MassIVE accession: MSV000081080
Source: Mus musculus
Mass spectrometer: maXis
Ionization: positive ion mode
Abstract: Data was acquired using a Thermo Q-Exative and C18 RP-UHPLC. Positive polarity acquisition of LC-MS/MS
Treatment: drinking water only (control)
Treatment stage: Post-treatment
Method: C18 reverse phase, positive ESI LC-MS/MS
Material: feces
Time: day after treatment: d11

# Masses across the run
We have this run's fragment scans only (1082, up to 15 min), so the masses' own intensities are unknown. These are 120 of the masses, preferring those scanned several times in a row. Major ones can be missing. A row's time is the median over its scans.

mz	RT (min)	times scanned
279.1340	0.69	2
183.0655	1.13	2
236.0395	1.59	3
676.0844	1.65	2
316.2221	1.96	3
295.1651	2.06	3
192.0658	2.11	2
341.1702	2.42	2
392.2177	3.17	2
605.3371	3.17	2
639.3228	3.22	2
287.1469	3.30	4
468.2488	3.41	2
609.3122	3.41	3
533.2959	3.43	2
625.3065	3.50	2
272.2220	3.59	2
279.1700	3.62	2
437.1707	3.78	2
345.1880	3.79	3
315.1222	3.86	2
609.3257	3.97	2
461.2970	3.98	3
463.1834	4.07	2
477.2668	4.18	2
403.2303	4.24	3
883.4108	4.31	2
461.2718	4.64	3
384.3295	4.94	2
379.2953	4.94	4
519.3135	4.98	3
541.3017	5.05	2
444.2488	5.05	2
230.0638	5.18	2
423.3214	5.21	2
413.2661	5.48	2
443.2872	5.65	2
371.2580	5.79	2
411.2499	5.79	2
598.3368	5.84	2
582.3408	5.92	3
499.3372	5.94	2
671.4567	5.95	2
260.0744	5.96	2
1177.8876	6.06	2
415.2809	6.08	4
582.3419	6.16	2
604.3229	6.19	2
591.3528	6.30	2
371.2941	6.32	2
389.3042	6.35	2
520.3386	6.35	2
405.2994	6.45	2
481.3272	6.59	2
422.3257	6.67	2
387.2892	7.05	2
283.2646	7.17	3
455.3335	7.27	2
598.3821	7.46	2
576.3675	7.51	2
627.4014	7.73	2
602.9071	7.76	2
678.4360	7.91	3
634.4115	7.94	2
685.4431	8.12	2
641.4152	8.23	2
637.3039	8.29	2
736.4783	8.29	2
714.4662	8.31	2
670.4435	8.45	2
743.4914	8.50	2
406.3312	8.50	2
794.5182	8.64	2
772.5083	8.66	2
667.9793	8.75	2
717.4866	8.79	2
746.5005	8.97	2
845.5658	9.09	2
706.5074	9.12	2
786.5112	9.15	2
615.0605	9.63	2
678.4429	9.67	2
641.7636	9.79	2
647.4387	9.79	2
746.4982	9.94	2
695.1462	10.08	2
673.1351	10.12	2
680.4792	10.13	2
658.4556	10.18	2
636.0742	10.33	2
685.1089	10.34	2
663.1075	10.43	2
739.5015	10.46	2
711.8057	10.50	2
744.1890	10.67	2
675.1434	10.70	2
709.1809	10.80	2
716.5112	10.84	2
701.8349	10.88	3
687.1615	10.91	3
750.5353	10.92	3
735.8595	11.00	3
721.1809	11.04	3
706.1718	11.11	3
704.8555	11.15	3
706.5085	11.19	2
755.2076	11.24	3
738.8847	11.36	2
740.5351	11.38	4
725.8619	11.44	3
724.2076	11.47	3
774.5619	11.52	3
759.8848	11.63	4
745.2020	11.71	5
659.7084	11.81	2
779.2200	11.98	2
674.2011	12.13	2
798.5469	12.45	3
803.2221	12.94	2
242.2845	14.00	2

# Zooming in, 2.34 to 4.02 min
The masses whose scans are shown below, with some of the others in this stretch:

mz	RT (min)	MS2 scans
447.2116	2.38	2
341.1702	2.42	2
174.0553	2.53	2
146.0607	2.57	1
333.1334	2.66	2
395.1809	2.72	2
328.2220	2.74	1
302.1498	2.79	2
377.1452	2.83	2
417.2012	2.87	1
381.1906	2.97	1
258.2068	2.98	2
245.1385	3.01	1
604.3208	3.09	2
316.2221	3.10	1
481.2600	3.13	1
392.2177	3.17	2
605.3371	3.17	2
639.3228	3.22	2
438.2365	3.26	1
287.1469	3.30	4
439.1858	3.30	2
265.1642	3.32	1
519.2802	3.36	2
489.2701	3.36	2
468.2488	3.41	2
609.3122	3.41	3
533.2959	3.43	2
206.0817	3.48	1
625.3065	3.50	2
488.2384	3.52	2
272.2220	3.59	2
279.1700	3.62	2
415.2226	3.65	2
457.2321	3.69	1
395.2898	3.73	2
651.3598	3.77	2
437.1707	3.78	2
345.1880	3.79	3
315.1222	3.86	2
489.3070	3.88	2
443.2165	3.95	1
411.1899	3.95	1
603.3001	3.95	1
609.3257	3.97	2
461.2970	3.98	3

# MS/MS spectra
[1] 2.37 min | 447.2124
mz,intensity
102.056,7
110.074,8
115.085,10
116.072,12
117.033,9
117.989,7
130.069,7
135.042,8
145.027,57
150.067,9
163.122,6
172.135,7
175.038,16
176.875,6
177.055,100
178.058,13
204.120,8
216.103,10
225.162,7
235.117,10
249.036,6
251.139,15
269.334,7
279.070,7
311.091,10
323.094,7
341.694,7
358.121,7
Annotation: Tentative composition C23H31N2O7+.
Peak assignments:
117.033 C8H5O+
145.027 C9H5O2+
163.122 C10H15N2+
175.038 C10H7O3+
177.055 C10H9O3+
225.162 C17H21+
235.117 C10H19O6+
251.139 C13H19N2O3+ (loss of C10H12O4)

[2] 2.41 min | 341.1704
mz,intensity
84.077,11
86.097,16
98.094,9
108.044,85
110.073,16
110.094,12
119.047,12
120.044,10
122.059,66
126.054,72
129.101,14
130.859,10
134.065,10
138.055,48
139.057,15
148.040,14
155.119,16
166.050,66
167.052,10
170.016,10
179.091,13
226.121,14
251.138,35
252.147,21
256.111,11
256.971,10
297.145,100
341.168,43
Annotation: Tentative composition C16H25N2O6+.
Peak assignments:
108.044 C6H6NO+
120.044 C7H6NO+
122.059 C7H8NO+
126.054 C6H8NO2+
129.101 C6H13N2O+
138.055 C7H8NO2+
148.040 C8H6NO2+ (loss of C8H19NO4)
166.050 C8H8NO3+ (loss of C8H17NO3)
179.091 C7H15O5+ (loss of C9H10N2O)
226.121 C15H16NO+
251.138 C13H19N2O3+ (loss of C3H6O3)
252.147 C13H20N2O3+•
297.145 C14H21N2O5+ (loss of C2H4O)
341.168 C16H25N2O6+ precursor
Possible structures (probability):
9% CCOC(=O)C(C=NC1=CCN(C(=O)OCC)CC1)C(=O)OCC as [M+H]+
4% COC1OC2COC(c3ccccc3)OC2C(O)C1NC(C)=O as [M+NH4]+
87% not listed

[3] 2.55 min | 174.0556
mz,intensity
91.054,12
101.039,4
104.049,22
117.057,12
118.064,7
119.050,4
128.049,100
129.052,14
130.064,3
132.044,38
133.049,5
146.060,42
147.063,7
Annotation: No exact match. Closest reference: (2-oxo-2,3-dihydro-1H-indol-3-yl)acetic acid, O=C(O)CC1C(O)=Nc2ccccc21 ([M+H]+ 192.0655), shifted by -18.0106 (-H2O). Ion formula C10H8NO2+. Most simply water lost: an anhydro form, or an in-source dehydration ion of the same compound, position undetermined. The formula is firmer than the structure.
Peak assignments:
91.054 C7H7+ (loss of C3HNO2)
101.039 C8H5+ (loss of C2H3NO2)
104.049 C7H6N+ (loss of C3H2O2)
117.057 C8H7N+•
118.064 C8H8N+ (loss of C2O2)
119.050 C8H7O+ (loss of C2HNO)
128.049 C9H6N+ (loss of CH2O2)
132.044 C8H6NO+ (loss of C2H2O)
146.060 C9H8NO+ (loss of CO)

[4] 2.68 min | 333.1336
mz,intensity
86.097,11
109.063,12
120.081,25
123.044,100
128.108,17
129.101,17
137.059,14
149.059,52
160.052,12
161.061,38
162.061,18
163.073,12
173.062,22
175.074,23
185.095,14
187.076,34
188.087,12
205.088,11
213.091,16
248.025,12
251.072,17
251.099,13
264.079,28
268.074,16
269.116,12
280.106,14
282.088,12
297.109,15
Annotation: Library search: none. Formula: undetermined. Precursor loses CH2O2 + H2O to 269.116, C6H10O4 to 187.076. By mass alone: 123.044 C7H7O2+, 120.081 C8H10N+, 86.097 C5H12N+. Possible markers: 120.081 (phenylalanine immonium).

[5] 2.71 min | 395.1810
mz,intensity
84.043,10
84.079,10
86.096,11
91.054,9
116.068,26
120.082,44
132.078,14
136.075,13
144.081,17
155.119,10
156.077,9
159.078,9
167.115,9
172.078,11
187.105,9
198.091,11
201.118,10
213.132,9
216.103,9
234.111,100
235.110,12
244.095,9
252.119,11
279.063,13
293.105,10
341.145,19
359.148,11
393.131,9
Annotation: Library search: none. Formula: undetermined. By mass alone: 144.081 C10H10N+, 91.054 C7H7+, 86.096 C5H12N+, 84.043 C4H6NO+.

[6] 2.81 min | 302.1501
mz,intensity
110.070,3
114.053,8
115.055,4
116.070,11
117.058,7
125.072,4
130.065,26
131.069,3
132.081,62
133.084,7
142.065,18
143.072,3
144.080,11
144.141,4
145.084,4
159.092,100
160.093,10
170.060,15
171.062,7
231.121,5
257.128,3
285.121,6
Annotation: [M+H]+ of C16H19N3O3; probably trp-pro, NC(Cc1c[nH]c2ccccc12)C(=O)N1CCCC1C(=O)O or a near isomer. Likely class: Carboxylic acids and derivatives.
Peak assignments:
116.070 C5H10NO2+ (loss of C11H10N2O)
130.065 C9H8N+ (loss of C7H12N2O3)
132.081 C9H10N+ (loss of C7H10N2O3)
142.065 C10H8N+ (loss of C6H12N2O3)
144.080 C10H10N+ (loss of C6H10N2O3)
159.092 C10H11N2+ (loss of C6H9NO3)
170.060 C11H8NO+ (loss of C5H12N2O2)

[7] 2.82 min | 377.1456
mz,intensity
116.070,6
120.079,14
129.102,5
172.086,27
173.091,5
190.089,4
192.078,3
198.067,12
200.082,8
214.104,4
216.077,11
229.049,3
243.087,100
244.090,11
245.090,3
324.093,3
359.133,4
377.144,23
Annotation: Likely Riboflavin, Cc1cc2nc3c(=O)[nH]c(=O)nc-3n(CC(O)C(O)C(O)CO)c2cc1C (C17H20N4O6, [M+H]+). Likely class: Pteridines and derivatives.
Peak assignments:
116.070 C5H10NO2+
120.079 C8H10N+
129.102 C6H13N2O+
172.086 C10H10N3+
198.067 C13H10O2+•
216.077 C11H10N3O2+ (loss of C6H11NO4)
243.087 C12H11N4O2+ (*n1c2nc(=O)[nH]c(=O)c-2nc2cc(C)c(C)cc21)
359.133 C17H19N4O5+ (loss of H2O)
377.144 C17H21N4O6+ precursor
Possible structures for C17H20N4O6 [M+H]+ (probability):
90% Riboflavin, Cc1cc2nc3c(=O)[nH]c(=O)nc-3n(CC(O)C(O)C(O)CO)c2cc1C
10% not listed

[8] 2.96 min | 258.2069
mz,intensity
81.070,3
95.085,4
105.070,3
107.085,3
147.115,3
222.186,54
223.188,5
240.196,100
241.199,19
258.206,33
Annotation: Ion C14H28NO3+, likely [M+H]+ of C14H27NO3; structure open. A better scan would help confirm this.
Peak assignments:
95.085 C7H11+ (loss of C7H17NO3)
240.196 C14H26NO2+ (loss of H2O)
258.206 C14H28NO3+ precursor

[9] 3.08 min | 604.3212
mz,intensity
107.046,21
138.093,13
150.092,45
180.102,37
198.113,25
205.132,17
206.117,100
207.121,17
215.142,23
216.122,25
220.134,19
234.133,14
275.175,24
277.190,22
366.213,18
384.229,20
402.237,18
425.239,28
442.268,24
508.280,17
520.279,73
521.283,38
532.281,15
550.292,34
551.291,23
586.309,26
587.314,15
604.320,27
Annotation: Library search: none. Formula: undetermined. Precursor loses H2O to 586.309, C6H10O5 to 442.268.

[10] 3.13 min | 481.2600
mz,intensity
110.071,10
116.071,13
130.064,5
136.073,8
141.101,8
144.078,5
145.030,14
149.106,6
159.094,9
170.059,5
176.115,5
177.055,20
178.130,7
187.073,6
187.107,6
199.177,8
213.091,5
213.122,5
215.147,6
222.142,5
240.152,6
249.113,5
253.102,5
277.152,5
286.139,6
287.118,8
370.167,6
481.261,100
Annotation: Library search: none. Formula: undetermined. By mass alone: 149.106 C9H13N2+, 116.071 C5H10NO2+, 110.071 C5H8N3+. Possible markers: 110.071 (histidine immonium).

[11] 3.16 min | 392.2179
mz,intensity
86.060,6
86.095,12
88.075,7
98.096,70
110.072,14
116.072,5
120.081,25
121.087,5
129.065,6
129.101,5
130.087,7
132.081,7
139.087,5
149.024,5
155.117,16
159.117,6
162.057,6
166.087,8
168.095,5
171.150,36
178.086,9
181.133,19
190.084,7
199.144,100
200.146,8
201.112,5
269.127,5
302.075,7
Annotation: Tentative composition C20H30N3O5+.
Peak assignments:
86.060 C4H8NO+
86.095 C5H12N+
88.075 C4H10NO+
98.096 C6H12N+
120.081 C8H10N+
129.065 C5H9N2O2+
129.101 C6H13N2O+
132.081 C9H10N+
139.087 C7H11N2O+
155.117 C8H15N2O+
159.117 C12H15+
178.086 C10H12NO2+
181.133 C10H17N2O+
199.144 C10H19N2O2+ (loss of C10H11NO3)
201.112 C10H17O4+ (loss of C10H13N3O)

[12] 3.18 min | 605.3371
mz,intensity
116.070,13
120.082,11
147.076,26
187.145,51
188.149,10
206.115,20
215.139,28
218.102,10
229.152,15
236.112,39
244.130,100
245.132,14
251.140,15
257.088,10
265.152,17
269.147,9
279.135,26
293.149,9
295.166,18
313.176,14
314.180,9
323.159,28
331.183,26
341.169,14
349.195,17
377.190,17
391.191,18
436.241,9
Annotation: Ion C27H49N4O11+, likely [M+H]+ of C27H48N4O11; structure open. A better scan would help confirm this.
Peak assignments:
116.070 C5H10NO2+
147.076 C5H11N2O3+
215.139 C10H19N2O3+
218.102 C9H16NO5+
236.112 C9H18NO6+
257.088 C11H15NO6+•
279.135 C17H17N3O+•
293.149 C15H21N2O4+
295.166 C18H21N3O+•
313.176 C15H25N2O5+
314.180 C12H28NO8+
323.159 C16H23N2O5+
341.169 C16H25N2O6+
349.195 C15H29N2O7+
377.190 C16H29N2O8+
391.191 C13H31N2O11+

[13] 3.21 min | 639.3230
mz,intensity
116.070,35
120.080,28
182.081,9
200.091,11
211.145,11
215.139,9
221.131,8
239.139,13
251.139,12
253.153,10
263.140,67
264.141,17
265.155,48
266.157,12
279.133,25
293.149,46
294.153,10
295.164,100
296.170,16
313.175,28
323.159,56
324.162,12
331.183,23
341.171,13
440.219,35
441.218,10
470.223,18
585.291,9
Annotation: Tentative composition C30H47N4O11+.
Peak assignments:
116.070 C5H10NO2+
120.080 C8H10N+
182.081 C9H12NO3+
200.091 C9H14NO4+
215.139 C10H19N2O3+
221.131 C17H17+
239.139 C12H19N2O3+
251.139 C13H19N2O3+
253.153 C13H21N2O3+
263.140 C17H17N3+•
265.155 C14H21N2O3+
279.133 C14H19N2O4+
293.149 C15H21N2O4+
295.164 C15H23N2O4+
313.175 C15H25N2O5+
323.159 C16H23N2O5+
341.171 C16H25N2O6+
440.219 C26H32O6+•
441.218 C16H33N4O10+ (loss of C14H14O)
470.223 C22H34N2O9+•
585.291 C30H41N4O8+ (loss of 3 H2O)
Possible structures for C30H46N4O11 [M+H]+ (probability):
14% CC(C)CC(NC(=O)C(NCC(=O)C(O)C(O)C(O)CO)C(C)O)C(=O)NC(Cc1ccccc1)C(=O)N1CCCC1C(=O)O (in silico)
86% not listed

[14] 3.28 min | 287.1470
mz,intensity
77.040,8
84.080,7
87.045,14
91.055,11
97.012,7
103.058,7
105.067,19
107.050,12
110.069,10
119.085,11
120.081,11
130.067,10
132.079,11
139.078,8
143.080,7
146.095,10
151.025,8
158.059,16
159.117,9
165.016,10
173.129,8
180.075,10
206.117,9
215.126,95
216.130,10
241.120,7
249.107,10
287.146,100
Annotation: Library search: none. Formula: undetermined. By mass alone: 159.117 C12H15+, 120.081 C8H10N+, 119.085 C9H11+, 91.055 C7H7+, 84.080 C5H10N+.

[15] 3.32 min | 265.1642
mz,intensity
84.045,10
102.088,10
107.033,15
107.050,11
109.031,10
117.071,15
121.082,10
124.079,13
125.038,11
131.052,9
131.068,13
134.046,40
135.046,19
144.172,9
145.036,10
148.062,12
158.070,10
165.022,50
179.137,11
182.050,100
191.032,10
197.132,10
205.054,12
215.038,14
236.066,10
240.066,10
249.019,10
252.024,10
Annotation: Tentative composition C12H25O6+. This ion alone may not settle the call. Much of the strong signal is not assigned to this ion.

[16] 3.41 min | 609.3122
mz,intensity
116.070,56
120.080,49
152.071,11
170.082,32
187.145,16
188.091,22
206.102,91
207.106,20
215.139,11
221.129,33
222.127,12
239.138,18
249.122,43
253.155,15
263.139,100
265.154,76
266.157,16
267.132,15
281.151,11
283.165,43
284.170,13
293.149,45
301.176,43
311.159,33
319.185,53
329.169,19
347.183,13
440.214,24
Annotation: Ion C29H45N4O10+, likely [M+H]+ of C29H44N4O10; structure open. Likely class: Carboxylic acids and derivatives.
Peak assignments:
116.070 C5H10NO2+
120.080 C8H10N+
152.071 C8H10NO2+
170.082 C8H12NO3+
188.091 C8H14NO4+
206.102 C8H16NO5+
215.139 C10H19N2O3+
222.127 C16H16N+
239.138 C12H19N2O3+
249.122 C13H17N2O3+
263.139 C14H19N2O3+
265.154 C14H21N2O3+
267.132 C13H19N2O4+
281.151 C17H19N3O+•
283.165 C14H23N2O4+
293.149 C15H21N2O4+
301.176 C14H25N2O5+
311.159 C15H23N2O5+
319.185 C14H27N2O6+
329.169 C15H25N2O6+
347.183 C18H25N3O4+•
440.214 C21H32N2O8+•

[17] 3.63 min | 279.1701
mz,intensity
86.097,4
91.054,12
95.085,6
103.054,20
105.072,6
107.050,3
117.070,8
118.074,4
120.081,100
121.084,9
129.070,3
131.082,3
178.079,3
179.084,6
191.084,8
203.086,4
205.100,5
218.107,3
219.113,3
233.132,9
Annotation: Ion C15H23N2O3+, likely [M+H]+ of C15H22N2O3; structure open. Likely class: Carboxylic acids and derivatives.
Peak assignments:
91.054 C7H7+ (loss of C8H16N2O3)
95.085 C7H11+ (loss of C8H12N2O3)
103.054 C8H7+ (loss of C7H16N2O3)
117.070 C9H9+ (loss of C6H14N2O3)
120.081 C8H10N+ (loss of C7H13NO3)
179.084 C14H11+

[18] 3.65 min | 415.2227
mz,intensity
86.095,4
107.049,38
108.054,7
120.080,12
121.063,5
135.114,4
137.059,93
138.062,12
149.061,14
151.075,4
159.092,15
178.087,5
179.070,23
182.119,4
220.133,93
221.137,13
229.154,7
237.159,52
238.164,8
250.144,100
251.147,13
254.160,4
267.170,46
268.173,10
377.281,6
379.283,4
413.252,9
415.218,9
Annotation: Ion C23H31N2O5+, likely [M+H]+ of C23H30N2O5; structure open. Likely class: Phenols.
Peak assignments:
86.095 C5H12N+
107.049 C7H7O+
120.080 C8H10N+
137.059 C8H9O2+
159.092 C10H11N2+
178.087 C10H12NO2+
179.070 C10H11O3+
220.133 C13H18NO2+ (loss of C10H13NO3)
229.154 C11H21N2O3+ (loss of C12H10O2)
237.159 C13H21N2O2+ (loss of C10H10O3)
250.144 C14H20NO3+ (loss of C9H11NO2)
267.170 C14H23N2O3+ (loss of C9H8O2)
415.218 C23H31N2O5+ precursor
Possible structures for C23H30N2O5 [M+H]+ (probability):
20% COc1cc(CCC(=O)NCCCCNC(=O)CCc2ccc(O)cc2)ccc1O (in silico)
80% not listed

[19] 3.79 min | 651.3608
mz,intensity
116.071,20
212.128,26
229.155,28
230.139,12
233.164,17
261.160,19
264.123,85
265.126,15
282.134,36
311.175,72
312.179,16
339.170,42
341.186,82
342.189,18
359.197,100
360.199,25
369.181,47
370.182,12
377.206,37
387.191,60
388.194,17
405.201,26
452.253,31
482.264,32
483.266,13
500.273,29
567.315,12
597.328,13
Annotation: Ion C32H51N4O10+, likely [M+H]+ of C32H50N4O10; structure open. Likely class: Carboxylic acids and derivatives.
Peak assignments:
116.071 C5H10NO2+
229.155 C11H21N2O3+
233.164 C14H21N2O+
261.160 C15H21N2O2+
264.123 C14H18NO4+
282.134 C14H20NO5+
311.175 C19H23N2O2+
339.170 C20H23N2O3+
341.186 C20H25N2O3+
359.197 C20H27N2O4+
369.181 C21H25N2O4+
377.206 C20H29N2O5+
387.191 C21H27N2O5+
405.201 C21H29N2O6+
452.253 C28H36O5+•
482.264 C29H38O6+•
500.273 C27H38N3O6+ (loss of C5H13NO4)
597.328 C32H45N4O7+ (loss of 3 H2O)
Possible structures for C32H50N4O10 [M+H]+ (probability):
18% CC(C)CC(NC(=O)C(Cc1ccccc1)NCC(=O)C(O)C(O)C(O)CO)C(=O)NC(CC(C)C)C(=O)N1CCCC1C(=O)O (in silico)
82% not listed

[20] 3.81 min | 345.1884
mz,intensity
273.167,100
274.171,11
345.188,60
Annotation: Ion C15H30NaO7+, likely [M+Na]+ of C15H30O7; structure open.
Peak assignments:
273.167 C12H26NaO5+ (loss of C3H4O2)
345.188 C15H30NaO7+ precursor
Possible structures for C15H30O7 [M+Na]+ (probability):
22% CC(O)COC(C)COC(C)COC(C)COCCC(=O)O
12% CC(O)COC(C)COC(C)COC(C)COC(C)C(=O)O (in silico)
7% CCCCOCCOCCOCCOCCOCCC(=O)O
59% not listed

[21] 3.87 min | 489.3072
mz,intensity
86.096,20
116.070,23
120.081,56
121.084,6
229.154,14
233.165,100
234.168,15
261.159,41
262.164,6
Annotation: Ion formula C26H41N4O5+; adduct and structure open. Likely class: Polypeptides.
Peak assignments:
86.096 C5H12N+
116.070 C5H10NO2+
120.081 C8H10N+
229.154 C11H21N2O3+
233.165 C14H21N2O+
261.159 C15H21N2O2+

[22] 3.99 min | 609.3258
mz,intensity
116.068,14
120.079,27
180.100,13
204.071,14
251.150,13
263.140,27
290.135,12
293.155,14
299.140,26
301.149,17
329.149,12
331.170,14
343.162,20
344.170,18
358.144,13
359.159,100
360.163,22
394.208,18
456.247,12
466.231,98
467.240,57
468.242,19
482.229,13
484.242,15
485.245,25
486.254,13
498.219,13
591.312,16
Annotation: Ion C33H45N4O7+, likely [M+H]+ of C33H44N4O7; structure open. Likely class: Tetrapyrroles and derivatives.
Peak assignments:
263.140 C17H17N3+•
299.140 C20H17N3+•
301.149 C12H21N4O5+
329.149 C18H21N2O4+
331.170 C23H23O2+
343.162 C16H25NO7+•
344.170 C16H26NO7+
359.159 C19H23N2O5+
394.208 C20H30N2O6+•
456.247 C25H34N3O5+ (loss of C8H11NO2)
466.231 C26H32N3O5+ (loss of C7H13NO2)
482.229 C31H32NO4+
484.242 C26H34N3O6+ (loss of C7H11NO)

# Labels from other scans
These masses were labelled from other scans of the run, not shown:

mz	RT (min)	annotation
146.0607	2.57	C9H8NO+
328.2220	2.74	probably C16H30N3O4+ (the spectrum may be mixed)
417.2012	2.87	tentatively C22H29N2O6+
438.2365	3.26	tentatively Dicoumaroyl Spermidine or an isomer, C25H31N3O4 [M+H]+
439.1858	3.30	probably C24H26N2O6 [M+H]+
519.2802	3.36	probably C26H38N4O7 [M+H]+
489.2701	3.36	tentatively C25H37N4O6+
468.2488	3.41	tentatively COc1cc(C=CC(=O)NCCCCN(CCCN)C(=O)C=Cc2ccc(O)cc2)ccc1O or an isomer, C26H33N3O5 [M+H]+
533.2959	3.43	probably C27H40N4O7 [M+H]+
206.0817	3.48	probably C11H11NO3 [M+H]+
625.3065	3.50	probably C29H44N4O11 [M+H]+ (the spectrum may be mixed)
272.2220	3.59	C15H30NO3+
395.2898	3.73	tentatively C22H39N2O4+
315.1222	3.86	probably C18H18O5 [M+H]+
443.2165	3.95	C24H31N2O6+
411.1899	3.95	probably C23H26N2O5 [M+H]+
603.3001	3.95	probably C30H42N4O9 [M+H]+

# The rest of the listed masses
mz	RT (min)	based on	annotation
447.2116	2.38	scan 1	tentatively C23H31N2O7+
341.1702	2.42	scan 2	tentatively C16H25N2O6+
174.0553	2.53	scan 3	C10H8NO2+
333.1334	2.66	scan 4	no label
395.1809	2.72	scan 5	no label
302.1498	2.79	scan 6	likely trp-pro or an isomer, C16H19N3O3 [M+H]+
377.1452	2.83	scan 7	likely Riboflavin, C17H20N4O6 [M+H]+
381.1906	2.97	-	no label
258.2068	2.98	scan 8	probably C14H27NO3 [M+H]+
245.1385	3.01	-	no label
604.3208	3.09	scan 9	no label
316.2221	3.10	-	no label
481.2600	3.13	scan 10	no label
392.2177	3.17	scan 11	tentatively C20H30N3O5+
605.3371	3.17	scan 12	probably C27H48N4O11 [M+H]+
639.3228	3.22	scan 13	tentatively C30H47N4O11+
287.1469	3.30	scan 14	no label
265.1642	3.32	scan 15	tentatively C12H25O6+ (the spectrum may be mixed)
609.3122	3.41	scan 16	probably C29H44N4O10 [M+H]+
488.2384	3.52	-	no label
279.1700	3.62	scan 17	probably C15H22N2O3 [M+H]+
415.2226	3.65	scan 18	probably C23H30N2O5 [M+H]+
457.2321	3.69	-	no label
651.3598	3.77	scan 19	probably C32H50N4O10 [M+H]+
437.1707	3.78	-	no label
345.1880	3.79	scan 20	probably C15H30O7 [M+Na]+
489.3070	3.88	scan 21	C26H41N4O5+
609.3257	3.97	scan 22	probably C33H44N4O7 [M+H]+
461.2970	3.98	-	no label